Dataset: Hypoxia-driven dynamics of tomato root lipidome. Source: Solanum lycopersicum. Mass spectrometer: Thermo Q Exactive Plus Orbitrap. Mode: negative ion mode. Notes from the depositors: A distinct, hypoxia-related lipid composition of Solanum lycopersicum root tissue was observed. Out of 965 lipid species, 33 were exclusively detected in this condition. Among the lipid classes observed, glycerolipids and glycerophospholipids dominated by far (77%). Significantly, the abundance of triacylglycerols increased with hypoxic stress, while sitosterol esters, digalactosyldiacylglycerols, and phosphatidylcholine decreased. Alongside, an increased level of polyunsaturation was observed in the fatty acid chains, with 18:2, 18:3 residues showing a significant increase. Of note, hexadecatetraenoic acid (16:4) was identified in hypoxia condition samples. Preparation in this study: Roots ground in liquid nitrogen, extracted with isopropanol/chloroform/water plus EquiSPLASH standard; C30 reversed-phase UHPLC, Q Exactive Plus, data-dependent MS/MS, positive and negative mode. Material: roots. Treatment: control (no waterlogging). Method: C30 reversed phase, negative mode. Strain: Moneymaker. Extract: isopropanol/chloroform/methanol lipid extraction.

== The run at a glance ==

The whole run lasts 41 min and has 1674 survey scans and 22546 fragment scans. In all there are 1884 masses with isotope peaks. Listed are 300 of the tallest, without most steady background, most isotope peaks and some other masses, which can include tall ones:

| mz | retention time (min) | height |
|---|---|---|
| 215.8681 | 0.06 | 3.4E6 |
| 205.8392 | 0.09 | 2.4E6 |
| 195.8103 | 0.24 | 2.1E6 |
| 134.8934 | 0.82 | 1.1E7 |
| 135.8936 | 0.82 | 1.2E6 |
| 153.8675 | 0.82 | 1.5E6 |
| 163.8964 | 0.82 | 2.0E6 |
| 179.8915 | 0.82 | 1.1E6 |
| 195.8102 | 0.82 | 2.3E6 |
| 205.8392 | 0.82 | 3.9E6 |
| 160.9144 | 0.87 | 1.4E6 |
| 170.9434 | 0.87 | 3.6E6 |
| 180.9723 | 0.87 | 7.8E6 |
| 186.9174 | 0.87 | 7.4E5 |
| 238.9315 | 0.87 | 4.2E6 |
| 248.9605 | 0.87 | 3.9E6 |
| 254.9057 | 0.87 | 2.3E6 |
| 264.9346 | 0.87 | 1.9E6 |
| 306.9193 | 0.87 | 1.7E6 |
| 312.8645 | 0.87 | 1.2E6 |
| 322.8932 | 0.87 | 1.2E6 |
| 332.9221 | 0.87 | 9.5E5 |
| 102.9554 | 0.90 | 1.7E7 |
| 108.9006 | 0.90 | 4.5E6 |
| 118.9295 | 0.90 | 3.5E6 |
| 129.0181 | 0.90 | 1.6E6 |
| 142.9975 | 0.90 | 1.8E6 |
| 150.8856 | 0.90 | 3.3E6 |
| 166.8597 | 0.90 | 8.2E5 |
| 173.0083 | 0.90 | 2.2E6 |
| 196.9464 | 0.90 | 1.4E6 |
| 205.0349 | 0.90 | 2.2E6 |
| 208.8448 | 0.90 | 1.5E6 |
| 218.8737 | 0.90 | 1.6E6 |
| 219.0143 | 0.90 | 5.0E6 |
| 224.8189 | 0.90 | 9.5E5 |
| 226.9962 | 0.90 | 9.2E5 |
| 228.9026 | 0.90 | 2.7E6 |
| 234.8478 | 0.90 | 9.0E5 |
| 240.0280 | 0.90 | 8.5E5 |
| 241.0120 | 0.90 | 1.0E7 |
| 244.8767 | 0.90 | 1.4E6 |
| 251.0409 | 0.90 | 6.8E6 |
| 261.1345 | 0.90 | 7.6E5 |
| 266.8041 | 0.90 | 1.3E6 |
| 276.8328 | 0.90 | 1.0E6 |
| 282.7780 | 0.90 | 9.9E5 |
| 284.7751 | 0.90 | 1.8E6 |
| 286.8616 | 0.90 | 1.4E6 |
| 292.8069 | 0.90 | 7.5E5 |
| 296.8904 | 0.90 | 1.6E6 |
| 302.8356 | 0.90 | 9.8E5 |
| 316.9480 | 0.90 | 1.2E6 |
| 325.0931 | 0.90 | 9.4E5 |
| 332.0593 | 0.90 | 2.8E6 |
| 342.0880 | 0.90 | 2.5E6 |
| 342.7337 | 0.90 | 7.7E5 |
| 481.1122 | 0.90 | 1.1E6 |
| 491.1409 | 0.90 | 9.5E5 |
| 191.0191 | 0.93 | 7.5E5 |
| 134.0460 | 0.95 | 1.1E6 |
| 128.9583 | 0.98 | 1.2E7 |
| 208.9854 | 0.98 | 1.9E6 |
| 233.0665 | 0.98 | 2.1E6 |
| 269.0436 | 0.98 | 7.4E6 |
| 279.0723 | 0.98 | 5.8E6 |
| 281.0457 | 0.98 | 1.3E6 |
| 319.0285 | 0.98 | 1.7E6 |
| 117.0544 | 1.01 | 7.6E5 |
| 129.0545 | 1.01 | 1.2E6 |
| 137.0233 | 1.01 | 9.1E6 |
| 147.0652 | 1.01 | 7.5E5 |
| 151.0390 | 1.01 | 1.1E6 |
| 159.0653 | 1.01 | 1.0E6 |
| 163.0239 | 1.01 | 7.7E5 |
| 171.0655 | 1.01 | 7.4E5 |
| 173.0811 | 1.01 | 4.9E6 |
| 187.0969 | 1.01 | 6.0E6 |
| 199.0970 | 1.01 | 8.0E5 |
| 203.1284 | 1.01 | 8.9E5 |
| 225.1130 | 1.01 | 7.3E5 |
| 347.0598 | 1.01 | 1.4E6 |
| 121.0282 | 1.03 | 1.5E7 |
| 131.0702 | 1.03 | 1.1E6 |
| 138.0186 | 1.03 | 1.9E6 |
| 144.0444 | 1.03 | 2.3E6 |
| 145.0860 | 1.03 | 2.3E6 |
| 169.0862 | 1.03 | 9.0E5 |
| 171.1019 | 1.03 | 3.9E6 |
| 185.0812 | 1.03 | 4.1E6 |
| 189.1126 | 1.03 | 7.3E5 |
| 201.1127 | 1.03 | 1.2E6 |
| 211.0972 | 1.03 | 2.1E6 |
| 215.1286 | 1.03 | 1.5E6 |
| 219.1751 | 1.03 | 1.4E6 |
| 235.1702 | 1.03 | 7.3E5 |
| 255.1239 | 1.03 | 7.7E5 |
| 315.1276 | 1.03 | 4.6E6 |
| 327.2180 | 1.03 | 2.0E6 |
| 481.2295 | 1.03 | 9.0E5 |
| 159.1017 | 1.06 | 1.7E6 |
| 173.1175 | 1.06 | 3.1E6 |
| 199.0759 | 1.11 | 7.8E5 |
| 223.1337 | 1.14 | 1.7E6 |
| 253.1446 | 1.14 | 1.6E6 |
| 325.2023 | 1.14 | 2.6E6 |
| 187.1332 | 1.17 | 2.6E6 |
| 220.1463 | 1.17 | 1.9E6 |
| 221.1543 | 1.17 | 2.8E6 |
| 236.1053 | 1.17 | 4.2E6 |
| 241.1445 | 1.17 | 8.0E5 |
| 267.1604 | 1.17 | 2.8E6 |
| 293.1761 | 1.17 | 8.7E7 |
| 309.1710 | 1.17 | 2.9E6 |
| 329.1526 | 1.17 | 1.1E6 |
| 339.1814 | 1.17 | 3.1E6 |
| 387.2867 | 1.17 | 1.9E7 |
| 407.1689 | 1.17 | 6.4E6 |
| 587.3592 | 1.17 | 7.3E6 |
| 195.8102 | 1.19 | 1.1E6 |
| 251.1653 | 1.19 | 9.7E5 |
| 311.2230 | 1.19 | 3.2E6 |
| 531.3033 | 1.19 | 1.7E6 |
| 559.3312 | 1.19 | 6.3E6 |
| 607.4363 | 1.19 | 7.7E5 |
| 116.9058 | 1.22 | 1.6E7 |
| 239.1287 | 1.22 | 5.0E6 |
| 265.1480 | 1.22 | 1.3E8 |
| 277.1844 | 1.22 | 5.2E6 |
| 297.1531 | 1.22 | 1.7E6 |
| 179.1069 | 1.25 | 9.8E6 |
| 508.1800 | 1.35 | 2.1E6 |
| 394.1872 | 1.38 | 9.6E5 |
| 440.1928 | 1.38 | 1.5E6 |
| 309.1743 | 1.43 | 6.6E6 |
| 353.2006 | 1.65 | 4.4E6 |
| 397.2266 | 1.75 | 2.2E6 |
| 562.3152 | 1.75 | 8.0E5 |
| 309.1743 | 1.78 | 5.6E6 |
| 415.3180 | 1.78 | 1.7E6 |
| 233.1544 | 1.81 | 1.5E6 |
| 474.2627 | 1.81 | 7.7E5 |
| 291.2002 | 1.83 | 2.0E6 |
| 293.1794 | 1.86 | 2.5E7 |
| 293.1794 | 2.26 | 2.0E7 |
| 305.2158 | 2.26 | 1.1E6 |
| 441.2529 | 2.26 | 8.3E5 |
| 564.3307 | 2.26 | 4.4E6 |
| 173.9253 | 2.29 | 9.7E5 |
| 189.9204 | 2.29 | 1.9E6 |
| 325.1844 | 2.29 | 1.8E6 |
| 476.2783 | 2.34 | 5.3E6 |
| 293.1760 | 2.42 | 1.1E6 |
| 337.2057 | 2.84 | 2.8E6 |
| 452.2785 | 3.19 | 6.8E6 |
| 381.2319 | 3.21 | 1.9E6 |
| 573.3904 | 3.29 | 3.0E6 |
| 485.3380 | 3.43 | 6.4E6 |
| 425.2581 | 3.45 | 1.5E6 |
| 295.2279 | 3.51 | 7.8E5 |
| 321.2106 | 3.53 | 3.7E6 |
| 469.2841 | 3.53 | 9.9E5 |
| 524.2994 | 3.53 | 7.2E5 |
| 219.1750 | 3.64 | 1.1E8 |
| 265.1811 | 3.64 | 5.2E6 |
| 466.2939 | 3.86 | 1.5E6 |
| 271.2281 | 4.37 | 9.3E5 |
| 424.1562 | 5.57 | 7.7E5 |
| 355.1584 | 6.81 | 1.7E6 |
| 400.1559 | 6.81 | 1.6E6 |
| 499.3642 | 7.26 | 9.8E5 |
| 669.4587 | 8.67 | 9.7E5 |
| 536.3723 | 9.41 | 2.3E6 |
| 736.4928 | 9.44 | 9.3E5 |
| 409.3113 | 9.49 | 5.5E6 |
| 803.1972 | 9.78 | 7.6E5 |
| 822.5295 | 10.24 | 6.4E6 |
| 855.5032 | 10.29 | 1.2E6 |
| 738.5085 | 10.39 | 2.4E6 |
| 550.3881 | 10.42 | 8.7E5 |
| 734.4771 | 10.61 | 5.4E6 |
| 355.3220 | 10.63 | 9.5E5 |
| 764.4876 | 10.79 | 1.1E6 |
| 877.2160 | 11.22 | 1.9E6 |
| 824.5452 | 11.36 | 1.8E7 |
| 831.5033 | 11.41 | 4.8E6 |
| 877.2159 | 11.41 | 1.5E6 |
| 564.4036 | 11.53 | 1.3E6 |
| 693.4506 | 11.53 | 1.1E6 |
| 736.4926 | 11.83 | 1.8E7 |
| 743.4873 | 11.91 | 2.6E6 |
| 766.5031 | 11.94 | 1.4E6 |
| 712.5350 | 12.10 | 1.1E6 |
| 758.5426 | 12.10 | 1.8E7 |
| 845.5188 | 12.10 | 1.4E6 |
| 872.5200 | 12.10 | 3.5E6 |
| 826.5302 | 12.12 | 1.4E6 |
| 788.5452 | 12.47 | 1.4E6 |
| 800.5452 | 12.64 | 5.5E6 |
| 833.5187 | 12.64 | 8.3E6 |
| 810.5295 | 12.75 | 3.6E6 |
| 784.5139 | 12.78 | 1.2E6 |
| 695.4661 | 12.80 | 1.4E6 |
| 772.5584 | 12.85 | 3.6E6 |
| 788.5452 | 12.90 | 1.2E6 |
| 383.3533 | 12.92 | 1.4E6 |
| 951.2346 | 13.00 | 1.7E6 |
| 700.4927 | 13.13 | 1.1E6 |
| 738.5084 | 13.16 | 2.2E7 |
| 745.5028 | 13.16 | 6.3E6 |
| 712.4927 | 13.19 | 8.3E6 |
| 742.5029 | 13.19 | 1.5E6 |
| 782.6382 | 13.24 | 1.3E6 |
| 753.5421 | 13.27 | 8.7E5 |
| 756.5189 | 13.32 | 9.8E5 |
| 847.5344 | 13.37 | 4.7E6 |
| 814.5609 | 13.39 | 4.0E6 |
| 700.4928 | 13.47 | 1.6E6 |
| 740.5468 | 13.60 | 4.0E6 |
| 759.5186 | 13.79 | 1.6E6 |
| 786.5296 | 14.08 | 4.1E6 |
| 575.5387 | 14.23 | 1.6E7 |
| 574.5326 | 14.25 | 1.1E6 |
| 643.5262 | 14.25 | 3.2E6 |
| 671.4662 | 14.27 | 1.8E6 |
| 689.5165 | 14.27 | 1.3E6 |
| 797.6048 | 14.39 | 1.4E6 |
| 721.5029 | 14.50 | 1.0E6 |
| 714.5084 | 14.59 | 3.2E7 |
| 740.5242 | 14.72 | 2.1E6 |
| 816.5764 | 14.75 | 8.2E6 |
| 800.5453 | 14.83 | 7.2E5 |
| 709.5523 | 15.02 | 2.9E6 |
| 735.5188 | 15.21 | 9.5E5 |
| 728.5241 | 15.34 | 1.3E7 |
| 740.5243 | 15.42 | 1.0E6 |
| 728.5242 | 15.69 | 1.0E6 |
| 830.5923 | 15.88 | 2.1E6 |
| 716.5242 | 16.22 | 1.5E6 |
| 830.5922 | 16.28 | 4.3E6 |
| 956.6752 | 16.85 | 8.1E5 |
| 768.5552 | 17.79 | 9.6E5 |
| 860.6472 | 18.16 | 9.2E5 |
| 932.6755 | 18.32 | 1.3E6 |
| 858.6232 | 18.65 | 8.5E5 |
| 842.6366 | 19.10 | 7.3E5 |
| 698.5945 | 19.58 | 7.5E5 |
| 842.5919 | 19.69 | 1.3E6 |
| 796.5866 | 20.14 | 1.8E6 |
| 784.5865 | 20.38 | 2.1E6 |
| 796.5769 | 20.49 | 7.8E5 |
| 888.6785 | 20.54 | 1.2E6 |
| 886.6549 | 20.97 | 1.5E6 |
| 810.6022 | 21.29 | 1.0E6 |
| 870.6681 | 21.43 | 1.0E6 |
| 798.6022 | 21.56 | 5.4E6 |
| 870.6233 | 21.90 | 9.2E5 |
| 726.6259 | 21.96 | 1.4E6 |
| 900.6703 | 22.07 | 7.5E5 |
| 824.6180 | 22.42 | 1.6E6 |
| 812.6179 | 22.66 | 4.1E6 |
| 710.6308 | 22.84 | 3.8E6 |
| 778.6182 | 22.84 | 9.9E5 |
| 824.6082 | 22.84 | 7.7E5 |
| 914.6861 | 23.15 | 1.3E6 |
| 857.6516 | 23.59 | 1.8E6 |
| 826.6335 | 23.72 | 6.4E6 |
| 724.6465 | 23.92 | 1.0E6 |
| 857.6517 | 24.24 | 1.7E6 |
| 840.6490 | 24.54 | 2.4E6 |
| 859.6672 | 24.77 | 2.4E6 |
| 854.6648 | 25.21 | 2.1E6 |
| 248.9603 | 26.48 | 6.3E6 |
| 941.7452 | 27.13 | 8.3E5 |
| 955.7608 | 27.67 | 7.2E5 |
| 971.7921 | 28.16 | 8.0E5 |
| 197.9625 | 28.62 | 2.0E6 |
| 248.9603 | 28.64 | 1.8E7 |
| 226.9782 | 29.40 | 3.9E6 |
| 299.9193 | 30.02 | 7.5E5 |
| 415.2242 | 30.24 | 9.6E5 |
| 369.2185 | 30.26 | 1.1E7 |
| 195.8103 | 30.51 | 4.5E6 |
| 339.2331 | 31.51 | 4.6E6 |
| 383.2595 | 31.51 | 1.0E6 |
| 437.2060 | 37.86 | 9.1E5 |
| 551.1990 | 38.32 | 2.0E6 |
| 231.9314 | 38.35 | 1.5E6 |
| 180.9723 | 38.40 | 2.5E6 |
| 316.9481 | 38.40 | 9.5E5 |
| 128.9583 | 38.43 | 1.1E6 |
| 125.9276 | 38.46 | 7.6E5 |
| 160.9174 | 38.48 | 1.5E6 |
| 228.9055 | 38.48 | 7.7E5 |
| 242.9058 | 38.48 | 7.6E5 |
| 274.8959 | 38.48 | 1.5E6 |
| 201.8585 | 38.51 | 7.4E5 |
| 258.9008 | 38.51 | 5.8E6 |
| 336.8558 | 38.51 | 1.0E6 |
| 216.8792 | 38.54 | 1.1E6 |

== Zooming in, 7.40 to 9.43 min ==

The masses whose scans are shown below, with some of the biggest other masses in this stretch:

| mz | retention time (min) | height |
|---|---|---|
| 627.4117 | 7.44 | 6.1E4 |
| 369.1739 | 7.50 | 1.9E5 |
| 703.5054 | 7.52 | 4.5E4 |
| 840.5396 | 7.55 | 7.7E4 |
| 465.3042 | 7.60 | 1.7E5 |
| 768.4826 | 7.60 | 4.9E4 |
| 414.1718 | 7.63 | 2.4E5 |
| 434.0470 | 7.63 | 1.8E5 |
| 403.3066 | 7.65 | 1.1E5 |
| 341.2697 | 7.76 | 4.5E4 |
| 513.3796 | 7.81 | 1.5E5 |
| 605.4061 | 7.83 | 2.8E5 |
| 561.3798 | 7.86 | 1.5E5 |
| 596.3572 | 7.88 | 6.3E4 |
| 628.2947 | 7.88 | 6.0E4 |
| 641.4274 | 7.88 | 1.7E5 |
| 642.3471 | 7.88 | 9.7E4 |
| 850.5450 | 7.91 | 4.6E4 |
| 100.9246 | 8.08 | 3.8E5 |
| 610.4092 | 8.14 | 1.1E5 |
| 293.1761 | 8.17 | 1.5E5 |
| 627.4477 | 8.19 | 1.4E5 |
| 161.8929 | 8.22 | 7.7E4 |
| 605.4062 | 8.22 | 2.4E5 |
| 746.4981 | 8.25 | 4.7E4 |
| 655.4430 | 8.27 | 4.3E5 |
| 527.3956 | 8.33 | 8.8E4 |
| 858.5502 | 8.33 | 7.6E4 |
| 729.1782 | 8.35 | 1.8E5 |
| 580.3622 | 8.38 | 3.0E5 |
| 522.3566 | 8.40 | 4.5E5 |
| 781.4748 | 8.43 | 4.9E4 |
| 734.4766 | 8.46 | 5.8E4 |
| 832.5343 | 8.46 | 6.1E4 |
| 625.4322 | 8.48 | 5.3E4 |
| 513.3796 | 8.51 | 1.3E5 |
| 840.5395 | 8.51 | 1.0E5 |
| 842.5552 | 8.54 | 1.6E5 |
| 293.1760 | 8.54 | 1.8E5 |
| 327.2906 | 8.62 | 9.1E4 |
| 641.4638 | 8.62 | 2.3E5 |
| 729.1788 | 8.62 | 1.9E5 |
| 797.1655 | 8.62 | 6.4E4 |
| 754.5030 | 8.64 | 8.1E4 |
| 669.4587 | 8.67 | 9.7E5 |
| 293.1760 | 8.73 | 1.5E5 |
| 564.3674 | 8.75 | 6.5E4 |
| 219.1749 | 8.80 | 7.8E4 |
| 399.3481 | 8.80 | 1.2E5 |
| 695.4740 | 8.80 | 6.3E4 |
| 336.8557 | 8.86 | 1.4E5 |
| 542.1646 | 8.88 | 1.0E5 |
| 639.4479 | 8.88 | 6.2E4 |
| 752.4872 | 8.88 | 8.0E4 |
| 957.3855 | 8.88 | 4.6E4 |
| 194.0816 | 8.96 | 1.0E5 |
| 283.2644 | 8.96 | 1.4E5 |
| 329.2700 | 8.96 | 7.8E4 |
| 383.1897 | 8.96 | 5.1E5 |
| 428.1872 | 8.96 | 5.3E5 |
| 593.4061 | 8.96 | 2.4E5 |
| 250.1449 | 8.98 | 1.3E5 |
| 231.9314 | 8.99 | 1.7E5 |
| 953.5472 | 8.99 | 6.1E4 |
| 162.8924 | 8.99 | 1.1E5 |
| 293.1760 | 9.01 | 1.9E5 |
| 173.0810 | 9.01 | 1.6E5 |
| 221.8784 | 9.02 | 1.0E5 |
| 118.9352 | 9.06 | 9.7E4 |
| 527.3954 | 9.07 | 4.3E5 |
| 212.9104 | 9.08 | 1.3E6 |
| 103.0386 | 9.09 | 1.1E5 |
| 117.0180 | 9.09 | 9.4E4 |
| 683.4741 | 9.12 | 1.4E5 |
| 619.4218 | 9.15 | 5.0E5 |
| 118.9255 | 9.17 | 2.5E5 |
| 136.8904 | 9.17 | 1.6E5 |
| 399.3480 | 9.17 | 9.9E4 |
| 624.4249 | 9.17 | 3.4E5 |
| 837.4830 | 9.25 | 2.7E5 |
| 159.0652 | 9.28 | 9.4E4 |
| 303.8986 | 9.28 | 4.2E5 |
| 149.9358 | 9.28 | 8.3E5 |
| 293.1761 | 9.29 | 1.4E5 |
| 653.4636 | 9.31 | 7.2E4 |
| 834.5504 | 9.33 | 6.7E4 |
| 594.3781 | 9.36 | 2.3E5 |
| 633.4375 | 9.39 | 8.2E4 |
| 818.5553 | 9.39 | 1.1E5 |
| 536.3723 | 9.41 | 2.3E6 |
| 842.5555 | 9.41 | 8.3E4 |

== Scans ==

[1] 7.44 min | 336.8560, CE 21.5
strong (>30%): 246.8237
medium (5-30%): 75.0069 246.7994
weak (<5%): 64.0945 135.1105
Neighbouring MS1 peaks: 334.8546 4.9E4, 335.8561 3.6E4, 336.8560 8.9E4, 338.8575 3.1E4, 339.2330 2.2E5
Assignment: Likely inorganic or metal-containing ion. A better scan would help confirm this.

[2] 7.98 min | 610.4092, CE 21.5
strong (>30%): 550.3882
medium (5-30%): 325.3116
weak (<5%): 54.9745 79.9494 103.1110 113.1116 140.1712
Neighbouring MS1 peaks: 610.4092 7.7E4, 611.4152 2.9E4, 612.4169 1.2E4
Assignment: Fragments are those of a lysophosphatidylcholine. Mass fits LPC 21:0, C29H60NO7P, as [M+HCOO]-.
Peak formulas, by exact mass: 325.3116 C21H41O2- | 550.3882 C28H57NO7P- loss of C2H4O2

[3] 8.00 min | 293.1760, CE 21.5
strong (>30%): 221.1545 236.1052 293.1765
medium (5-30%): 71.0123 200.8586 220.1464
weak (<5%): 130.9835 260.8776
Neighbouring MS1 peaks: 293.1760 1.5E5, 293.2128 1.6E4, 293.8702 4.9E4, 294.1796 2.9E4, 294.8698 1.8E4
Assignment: Likely formula C17H26O4 ([M-H]-, ion C17H25O4-).
Peak formulas, by exact mass: 221.1545 C14H21O2- loss of C3H4O2 | 236.1052 C13H16O4-• | 293.1765 precursor
Candidates for C17H26O4 [M-H]-, with the chance of each: 0.37 CC(C)(C)C1=CC(O)(CCC(=O)O)C=C(C(C)(C)C)C1=O | 0.04 CCOC(=O)C1=CC(O)(C(C)(C)C)C(=O)C(C(C)(C)C)=C1 | 0.04 (3,5-ditert-butyl-4-hydroxyphenyl) 3-hydroxypropanoate, CC(C)(C)c1cc(OC(=O)CCO)cc(C(C)(C)C)c1O | 0.55 something else

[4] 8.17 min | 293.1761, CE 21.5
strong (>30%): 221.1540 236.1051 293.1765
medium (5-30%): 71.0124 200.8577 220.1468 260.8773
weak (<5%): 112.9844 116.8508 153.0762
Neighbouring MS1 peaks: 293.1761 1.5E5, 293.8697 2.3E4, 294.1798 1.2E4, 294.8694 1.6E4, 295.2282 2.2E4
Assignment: Likely formula C17H26O4 ([M-H]-, ion C17H25O4-).
Peak formulas, by exact mass: 220.1468 C14H20O2-• | 221.1540 C14H21O2- loss of C3H4O2 | 236.1051 C13H16O4-• | 293.1765 precursor
Candidates for C17H26O4 [M-H]-, with the chance of each: 0.37 CC(C)(C)C1=CC(O)(CCC(=O)O)C=C(C(C)(C)C)C1=O | 0.04 CCOC(=O)C1=CC(O)(C(C)(C)C)C(=O)C(C(C)(C)C)=C1 | 0.04 (3,5-ditert-butyl-4-hydroxyphenyl) 3-hydroxypropanoate, CC(C)(C)c1cc(OC(=O)CCO)cc(C(C)(C)C)c1O | 0.55 something else

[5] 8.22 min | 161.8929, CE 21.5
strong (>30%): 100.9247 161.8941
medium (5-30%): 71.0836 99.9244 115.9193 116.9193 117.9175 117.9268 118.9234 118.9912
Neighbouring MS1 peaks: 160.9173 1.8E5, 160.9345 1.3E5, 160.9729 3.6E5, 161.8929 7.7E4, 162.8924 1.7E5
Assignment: Likely inorganic or metal-containing ion. The spectrum may be mixed.

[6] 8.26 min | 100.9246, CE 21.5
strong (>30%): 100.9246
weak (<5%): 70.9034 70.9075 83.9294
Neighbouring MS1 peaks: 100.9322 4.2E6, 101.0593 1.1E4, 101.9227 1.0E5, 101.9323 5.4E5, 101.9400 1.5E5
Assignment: Likely inorganic or metal-containing ion. The spectrum may be mixed.

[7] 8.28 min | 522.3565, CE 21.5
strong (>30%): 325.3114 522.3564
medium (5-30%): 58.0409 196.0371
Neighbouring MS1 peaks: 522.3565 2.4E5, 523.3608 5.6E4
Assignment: Lipid: LPE 21:0 (C26H54NO7P, [M-H]-). Branching and the place of the chain on the backbone are not determined.
Peak formulas, by exact mass: 196.0371 C5H11NO5P- | 325.3114 C21H41O2- | 522.3564 precursor

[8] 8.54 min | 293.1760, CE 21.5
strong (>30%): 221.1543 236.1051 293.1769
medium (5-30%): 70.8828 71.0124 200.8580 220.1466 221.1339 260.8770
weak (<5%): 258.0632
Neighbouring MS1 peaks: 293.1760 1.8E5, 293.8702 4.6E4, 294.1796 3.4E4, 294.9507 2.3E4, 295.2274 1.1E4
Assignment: Likely formula C17H26O4 ([M-H]-, ion C17H25O4-).
Peak formulas, by exact mass: 221.1339 C17H17- | 221.1543 C14H21O2- loss of C3H4O2 | 236.1051 C13H16O4-• | 293.1769 precursor
Candidates for C17H26O4 [M-H]-, with the chance of each: 0.36 CC(C)(C)C1=CC(O)(CCC(=O)O)C=C(C(C)(C)C)C1=O | 0.04 CCOC(=O)C1=CC(O)(C(C)(C)C)C(=O)C(C(C)(C)C)=C1 | 0.04 (3,5-ditert-butyl-4-hydroxyphenyl) 3-hydroxypropanoate, CC(C)(C)c1cc(OC(=O)CCO)cc(C(C)(C)C)c1O | 0.56 something else

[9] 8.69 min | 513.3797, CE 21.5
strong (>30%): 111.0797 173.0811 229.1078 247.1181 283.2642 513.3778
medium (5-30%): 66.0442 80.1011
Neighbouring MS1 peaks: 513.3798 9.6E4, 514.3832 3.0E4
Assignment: Ion formula C29H53O7-; adduct and structure open. Class: Glycerolipids.
Peak formulas, by exact mass: 173.0811 C8H13O4- | 229.1078 C11H17O5- | 247.1181 C11H19O6- | 283.2642 C18H35O2- | 513.3778 precursor

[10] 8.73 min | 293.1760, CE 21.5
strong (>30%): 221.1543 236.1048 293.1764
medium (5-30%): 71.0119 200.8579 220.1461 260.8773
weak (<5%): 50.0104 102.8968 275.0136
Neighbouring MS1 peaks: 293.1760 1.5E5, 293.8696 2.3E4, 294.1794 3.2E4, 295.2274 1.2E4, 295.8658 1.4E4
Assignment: Likely formula C17H26O4 ([M-H]-, ion C17H25O4-).
Peak formulas, by exact mass: 221.1543 C14H21O2- loss of C3H4O2 | 236.1048 C13H16O4-• | 293.1764 precursor
Candidates for C17H26O4 [M-H]-, with the chance of each: 0.37 CC(C)(C)C1=CC(O)(CCC(=O)O)C=C(C(C)(C)C)C1=O | 0.04 CCOC(=O)C1=CC(O)(C(C)(C)C)C(=O)C(C(C)(C)C)=C1 | 0.04 (3,5-ditert-butyl-4-hydroxyphenyl) 3-hydroxypropanoate, CC(C)(C)c1cc(OC(=O)CCO)cc(C(C)(C)C)c1O | 0.55 something else

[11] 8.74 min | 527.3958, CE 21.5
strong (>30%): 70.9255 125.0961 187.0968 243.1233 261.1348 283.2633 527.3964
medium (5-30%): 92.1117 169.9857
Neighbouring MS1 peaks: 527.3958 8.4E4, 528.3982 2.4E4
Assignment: Ion formula C30H55O7-; adduct and structure open. Class: Glycerolipids.
Peak formulas, by exact mass: 187.0968 C9H15O4- | 243.1233 C12H19O5- | 261.1348 C12H21O6- | 283.2633 C18H35O2- | 527.3964 precursor

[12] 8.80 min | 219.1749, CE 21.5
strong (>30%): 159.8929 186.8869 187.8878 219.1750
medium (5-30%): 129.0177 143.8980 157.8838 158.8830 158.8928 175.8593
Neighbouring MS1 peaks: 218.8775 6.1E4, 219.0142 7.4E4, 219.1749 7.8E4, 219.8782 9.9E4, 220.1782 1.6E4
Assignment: Likely inorganic or metal-containing ion. The spectrum may be mixed.

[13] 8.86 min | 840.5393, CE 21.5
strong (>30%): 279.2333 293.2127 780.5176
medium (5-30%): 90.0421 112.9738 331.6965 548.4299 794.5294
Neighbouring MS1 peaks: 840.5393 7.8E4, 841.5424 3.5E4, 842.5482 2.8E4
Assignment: Ion formula C45H79NO11P-; adduct and structure open. Class: Glycerophospholipids.
Peak formulas, by exact mass: 279.2333 C18H31O2- | 293.2127 C18H29O3- | 780.5176 C43H75NO9P- loss of C2H4O2

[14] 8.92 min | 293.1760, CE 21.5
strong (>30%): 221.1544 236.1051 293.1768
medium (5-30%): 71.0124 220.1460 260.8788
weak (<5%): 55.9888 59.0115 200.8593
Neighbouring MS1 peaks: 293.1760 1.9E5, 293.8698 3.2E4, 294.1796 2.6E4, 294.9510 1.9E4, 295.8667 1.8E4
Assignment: Likely formula C17H26O4 ([M-H]-, ion C17H25O4-).
Peak formulas, by exact mass: 220.1460 C14H20O2-• | 221.1544 C14H21O2- loss of C3H4O2 | 236.1051 C13H16O4-• | 293.1768 precursor
Candidates for C17H26O4 [M-H]-, with the chance of each: 0.37 CC(C)(C)C1=CC(O)(CCC(=O)O)C=C(C(C)(C)C)C1=O | 0.04 CCOC(=O)C1=CC(O)(C(C)(C)C)C(=O)C(C(C)(C)C)=C1 | 0.04 (3,5-ditert-butyl-4-hydroxyphenyl) 3-hydroxypropanoate, CC(C)(C)c1cc(OC(=O)CCO)cc(C(C)(C)C)c1O | 0.55 something else

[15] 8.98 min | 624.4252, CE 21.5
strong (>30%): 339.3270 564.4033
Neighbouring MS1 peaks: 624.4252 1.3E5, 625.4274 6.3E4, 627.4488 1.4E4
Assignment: [M+HCOO]- of LPC 22:0, C30H62NO7P (rule-based lipid annotation).
Peak formulas, by exact mass: 339.3270 C22H43O2- | 564.4033 C29H59NO7P- loss of C2H4O2

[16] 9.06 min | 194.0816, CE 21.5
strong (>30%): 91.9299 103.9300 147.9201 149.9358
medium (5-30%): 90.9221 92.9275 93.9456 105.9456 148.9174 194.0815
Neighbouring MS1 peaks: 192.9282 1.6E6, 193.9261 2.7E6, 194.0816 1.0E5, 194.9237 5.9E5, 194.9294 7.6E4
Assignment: Likely inorganic or metal-containing ion. The spectrum may be mixed.

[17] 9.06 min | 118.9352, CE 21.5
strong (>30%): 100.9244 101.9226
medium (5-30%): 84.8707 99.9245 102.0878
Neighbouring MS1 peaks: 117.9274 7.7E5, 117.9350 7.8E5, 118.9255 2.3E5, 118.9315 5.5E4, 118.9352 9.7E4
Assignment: Likely inorganic or metal-containing ion. A better scan would help confirm this. The spectrum may be mixed.

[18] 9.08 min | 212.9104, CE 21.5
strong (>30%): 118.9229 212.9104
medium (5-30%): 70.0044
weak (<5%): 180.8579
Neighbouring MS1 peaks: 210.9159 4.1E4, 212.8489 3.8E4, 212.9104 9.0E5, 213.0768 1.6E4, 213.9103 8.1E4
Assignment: Likely inorganic or metal-containing ion.

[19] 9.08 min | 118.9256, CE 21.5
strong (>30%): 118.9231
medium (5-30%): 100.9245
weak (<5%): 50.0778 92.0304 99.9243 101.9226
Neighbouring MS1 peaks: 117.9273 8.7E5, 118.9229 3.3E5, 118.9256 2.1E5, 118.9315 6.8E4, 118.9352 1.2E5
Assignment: Likely inorganic or metal-containing ion. The spectrum may be mixed.

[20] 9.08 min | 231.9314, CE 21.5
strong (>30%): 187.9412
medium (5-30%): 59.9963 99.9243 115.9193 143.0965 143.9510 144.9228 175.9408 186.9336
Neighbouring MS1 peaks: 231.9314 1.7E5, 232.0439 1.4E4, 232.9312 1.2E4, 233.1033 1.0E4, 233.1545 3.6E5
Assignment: Likely inorganic or metal-containing ion.

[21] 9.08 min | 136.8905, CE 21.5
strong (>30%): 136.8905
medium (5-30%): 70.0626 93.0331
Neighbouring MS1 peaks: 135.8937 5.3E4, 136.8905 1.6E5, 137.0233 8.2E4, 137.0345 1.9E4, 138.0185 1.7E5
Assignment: Likely inorganic or metal-containing ion. A better scan would help confirm this.

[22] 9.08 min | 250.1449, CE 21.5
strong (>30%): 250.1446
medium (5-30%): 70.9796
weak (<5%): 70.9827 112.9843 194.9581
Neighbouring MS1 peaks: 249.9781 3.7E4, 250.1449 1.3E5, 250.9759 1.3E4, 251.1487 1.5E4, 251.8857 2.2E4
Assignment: Likely inorganic or metal-containing ion. A better scan would help confirm this.

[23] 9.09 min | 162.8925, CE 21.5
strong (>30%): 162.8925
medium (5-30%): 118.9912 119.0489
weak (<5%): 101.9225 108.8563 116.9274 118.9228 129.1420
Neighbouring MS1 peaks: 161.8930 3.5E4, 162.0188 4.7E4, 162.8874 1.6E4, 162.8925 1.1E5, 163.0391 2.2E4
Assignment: Likely inorganic or metal-containing ion. A better scan would help confirm this.

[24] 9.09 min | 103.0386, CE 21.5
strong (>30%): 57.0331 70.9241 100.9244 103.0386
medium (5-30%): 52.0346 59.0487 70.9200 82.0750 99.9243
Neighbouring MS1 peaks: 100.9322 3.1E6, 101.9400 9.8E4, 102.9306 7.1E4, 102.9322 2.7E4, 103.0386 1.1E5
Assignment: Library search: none. No confident formula. Losses from the precursor: CH2O2 to 57.0331. The spectrum may be mixed.

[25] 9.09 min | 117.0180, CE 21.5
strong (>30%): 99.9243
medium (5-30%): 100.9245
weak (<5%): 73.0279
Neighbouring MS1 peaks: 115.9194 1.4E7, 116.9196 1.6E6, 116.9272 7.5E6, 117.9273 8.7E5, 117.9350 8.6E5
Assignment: Likely inorganic or metal-containing ion. A better scan would help confirm this. The spectrum may be mixed.

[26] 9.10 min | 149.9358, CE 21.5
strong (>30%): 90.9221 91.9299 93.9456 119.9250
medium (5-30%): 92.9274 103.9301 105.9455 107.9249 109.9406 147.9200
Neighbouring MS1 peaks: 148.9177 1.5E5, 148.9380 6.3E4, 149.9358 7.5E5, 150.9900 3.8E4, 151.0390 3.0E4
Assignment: Likely inorganic or metal-containing ion.

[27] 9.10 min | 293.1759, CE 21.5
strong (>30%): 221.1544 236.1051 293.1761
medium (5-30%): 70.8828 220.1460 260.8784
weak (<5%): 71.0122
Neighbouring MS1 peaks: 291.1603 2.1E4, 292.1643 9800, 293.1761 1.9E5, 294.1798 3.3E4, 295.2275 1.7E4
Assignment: Likely formula C17H26O4 ([M-H]-, ion C17H25O4-).
Peak formulas, by exact mass: 220.1460 C14H20O2-• | 221.1544 C14H21O2- loss of C3H4O2 | 236.1051 C13H16O4-• | 293.1761 precursor
Candidates for C17H26O4 [M-H]-, with the chance of each: 0.37 CC(C)(C)C1=CC(O)(CCC(=O)O)C=C(C(C)(C)C)C1=O | 0.04 CCOC(=O)C1=CC(O)(C(C)(C)C)C(=O)C(C(C)(C)C)=C1 | 0.04 (3,5-ditert-butyl-4-hydroxyphenyl) 3-hydroxypropanoate, CC(C)(C)c1cc(OC(=O)CCO)cc(C(C)(C)C)c1O | 0.55 something else

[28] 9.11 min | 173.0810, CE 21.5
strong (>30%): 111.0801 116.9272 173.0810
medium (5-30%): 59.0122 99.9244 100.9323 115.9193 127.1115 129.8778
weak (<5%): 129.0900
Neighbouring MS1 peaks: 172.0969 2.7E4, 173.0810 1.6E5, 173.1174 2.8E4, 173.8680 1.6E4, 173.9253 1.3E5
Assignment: Likely inorganic or metal-containing ion. A better scan would help confirm this.

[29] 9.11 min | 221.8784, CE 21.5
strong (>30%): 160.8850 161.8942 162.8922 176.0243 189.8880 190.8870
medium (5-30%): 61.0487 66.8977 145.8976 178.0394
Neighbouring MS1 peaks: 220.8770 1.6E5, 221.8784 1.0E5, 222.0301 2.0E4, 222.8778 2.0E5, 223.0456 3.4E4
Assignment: Likely inorganic or metal-containing ion.

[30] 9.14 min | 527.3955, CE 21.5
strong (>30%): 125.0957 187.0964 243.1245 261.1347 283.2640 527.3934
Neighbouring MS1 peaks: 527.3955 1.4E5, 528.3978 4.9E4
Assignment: Ion formula C30H55O7-; adduct and structure open. Class: Glycerolipids.
Peak formulas, by exact mass: 243.1245 C12H19O5- | 261.1347 C12H21O6- | 283.2640 C18H35O2- | 527.3934 precursor

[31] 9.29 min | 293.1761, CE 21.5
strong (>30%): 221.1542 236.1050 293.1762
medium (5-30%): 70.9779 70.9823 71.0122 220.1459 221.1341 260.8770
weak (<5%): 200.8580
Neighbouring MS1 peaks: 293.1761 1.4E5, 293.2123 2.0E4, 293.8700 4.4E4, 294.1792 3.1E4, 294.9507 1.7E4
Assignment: Likely formula C17H26O4 ([M-H]-, ion C17H25O4-).
Peak formulas, by exact mass: 221.1341 C17H17- | 221.1542 C14H21O2- loss of C3H4O2 | 236.1050 C13H16O4-• | 293.1762 precursor
Candidates for C17H26O4 [M-H]-, with the chance of each: 0.37 CC(C)(C)C1=CC(O)(CCC(=O)O)C=C(C(C)(C)C)C1=O | 0.04 CCOC(=O)C1=CC(O)(C(C)(C)C)C(=O)C(C(C)(C)C)=C1 | 0.04 (3,5-ditert-butyl-4-hydroxyphenyl) 3-hydroxypropanoate, CC(C)(C)c1cc(OC(=O)CCO)cc(C(C)(C)C)c1O | 0.55 something else

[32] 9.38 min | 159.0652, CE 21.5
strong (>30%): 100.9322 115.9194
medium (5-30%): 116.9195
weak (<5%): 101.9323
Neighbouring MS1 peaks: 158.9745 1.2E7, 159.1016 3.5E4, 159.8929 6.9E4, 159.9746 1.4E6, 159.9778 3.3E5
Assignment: Likely inorganic or metal-containing ion. The spectrum may be mixed.

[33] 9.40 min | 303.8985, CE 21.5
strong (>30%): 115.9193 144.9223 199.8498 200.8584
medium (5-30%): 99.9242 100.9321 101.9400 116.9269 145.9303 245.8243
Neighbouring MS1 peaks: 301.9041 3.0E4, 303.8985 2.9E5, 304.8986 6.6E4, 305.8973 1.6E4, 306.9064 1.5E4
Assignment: Likely inorganic or metal-containing ion.

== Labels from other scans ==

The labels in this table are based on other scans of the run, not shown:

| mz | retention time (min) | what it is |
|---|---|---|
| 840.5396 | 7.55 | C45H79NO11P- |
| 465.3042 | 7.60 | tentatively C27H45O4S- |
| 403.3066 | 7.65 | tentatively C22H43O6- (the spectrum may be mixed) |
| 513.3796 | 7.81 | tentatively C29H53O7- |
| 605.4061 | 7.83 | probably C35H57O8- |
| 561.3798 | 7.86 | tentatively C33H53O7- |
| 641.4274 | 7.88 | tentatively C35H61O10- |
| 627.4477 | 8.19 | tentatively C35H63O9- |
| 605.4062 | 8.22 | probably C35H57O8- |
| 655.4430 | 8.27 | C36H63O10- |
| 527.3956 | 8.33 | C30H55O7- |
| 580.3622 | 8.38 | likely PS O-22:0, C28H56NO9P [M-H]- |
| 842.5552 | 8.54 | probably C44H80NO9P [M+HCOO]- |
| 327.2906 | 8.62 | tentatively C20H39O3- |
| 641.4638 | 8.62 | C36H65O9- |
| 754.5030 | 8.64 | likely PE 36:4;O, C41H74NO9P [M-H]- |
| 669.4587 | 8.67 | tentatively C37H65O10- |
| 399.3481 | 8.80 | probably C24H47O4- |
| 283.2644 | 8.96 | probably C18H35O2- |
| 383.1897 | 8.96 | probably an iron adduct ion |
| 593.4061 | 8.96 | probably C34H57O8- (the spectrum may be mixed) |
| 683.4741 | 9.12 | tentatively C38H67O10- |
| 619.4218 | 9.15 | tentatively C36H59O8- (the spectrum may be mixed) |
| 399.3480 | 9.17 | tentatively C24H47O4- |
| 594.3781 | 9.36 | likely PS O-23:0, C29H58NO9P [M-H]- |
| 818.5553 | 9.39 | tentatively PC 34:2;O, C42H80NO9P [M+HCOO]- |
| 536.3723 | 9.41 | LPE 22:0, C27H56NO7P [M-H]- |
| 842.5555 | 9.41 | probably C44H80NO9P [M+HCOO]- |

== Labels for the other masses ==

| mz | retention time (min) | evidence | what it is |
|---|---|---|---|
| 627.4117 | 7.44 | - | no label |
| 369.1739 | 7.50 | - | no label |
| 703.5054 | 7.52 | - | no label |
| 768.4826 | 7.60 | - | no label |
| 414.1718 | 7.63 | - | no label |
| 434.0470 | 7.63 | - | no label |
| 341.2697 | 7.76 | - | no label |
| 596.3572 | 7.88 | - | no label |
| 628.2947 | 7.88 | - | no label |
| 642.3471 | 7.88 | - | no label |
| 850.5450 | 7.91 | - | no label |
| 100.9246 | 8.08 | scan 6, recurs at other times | probably an inorganic or metal-containing ion (perhaps background, or a peak's tail) |
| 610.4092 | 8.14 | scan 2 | LPC 21:0, C29H60NO7P [M+HCOO]- |
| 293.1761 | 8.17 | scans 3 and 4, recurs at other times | probably C17H26O4 [M-H]- (perhaps background, or a peak's tail) |
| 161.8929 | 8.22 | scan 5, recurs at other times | probably an inorganic or metal-containing ion (perhaps background, or a peak's tail) |
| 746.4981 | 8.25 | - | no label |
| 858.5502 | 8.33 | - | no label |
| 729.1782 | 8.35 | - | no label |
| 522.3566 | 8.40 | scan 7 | LPE 21:0, C26H54NO7P [M-H]- |
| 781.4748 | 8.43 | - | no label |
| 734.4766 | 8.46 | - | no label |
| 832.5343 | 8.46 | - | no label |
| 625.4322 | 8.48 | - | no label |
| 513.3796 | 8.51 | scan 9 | C29H53O7- |
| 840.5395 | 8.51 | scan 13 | C45H79NO11P- |
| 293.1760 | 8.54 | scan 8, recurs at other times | probably C17H26O4 [M-H]- (perhaps background, or a peak's tail) |
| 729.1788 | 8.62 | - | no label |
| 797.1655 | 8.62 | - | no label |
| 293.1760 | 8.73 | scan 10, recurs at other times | probably C17H26O4 [M-H]- (perhaps background, or a peak's tail) |
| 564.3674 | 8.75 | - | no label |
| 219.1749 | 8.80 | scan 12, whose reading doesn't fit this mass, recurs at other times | no label (perhaps background, or a peak's tail) |
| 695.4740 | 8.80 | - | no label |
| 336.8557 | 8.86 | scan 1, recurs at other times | probably an inorganic or metal-containing ion (perhaps background, or a peak's tail) |
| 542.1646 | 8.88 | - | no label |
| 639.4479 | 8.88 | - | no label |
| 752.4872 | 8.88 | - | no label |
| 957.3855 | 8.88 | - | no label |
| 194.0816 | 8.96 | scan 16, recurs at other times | probably an inorganic or metal-containing ion (perhaps background, or a peak's tail) |
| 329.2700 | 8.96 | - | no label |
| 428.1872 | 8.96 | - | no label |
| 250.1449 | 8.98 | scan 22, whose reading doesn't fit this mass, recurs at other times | no label (perhaps background, or a peak's tail) |
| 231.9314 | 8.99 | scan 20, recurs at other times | probably an inorganic or metal-containing ion (perhaps background, or a peak's tail) |
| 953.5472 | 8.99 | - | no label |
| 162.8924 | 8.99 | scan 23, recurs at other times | probably an inorganic or metal-containing ion (perhaps background, or a peak's tail) |
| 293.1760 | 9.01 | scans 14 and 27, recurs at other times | probably C17H26O4 [M-H]- (perhaps background, or a peak's tail) |
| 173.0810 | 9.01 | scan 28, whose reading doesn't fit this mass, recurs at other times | no label (perhaps background, or a peak's tail) |
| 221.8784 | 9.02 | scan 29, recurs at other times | probably an inorganic or metal-containing ion (perhaps background, or a peak's tail) |
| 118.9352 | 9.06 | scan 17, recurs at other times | probably an inorganic or metal-containing ion (perhaps background, or a peak's tail) |
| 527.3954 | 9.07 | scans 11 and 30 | C30H55O7- |
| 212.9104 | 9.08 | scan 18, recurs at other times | probably an inorganic or metal-containing ion (perhaps background, or a peak's tail) |
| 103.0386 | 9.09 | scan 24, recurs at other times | no label (perhaps background, or a peak's tail) |
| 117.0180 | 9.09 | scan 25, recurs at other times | probably an inorganic or metal-containing ion (perhaps background, or a peak's tail) |
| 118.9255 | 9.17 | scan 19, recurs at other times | probably an inorganic or metal-containing ion (perhaps background, or a peak's tail) |
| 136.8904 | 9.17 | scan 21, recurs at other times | probably an inorganic or metal-containing ion (perhaps background, or a peak's tail) |
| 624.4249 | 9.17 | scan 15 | LPC 22:0, C30H62NO7P [M+HCOO]- |
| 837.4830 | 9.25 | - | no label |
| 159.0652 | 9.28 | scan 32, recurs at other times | probably an inorganic or metal-containing ion (perhaps background, or a peak's tail) |
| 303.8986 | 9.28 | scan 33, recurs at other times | probably an inorganic or metal-containing ion (perhaps background, or a peak's tail) |
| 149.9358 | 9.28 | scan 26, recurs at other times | probably an inorganic or metal-containing ion (perhaps background, or a peak's tail) |
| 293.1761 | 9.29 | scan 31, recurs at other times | probably C17H26O4 [M-H]- (perhaps background, or a peak's tail) |
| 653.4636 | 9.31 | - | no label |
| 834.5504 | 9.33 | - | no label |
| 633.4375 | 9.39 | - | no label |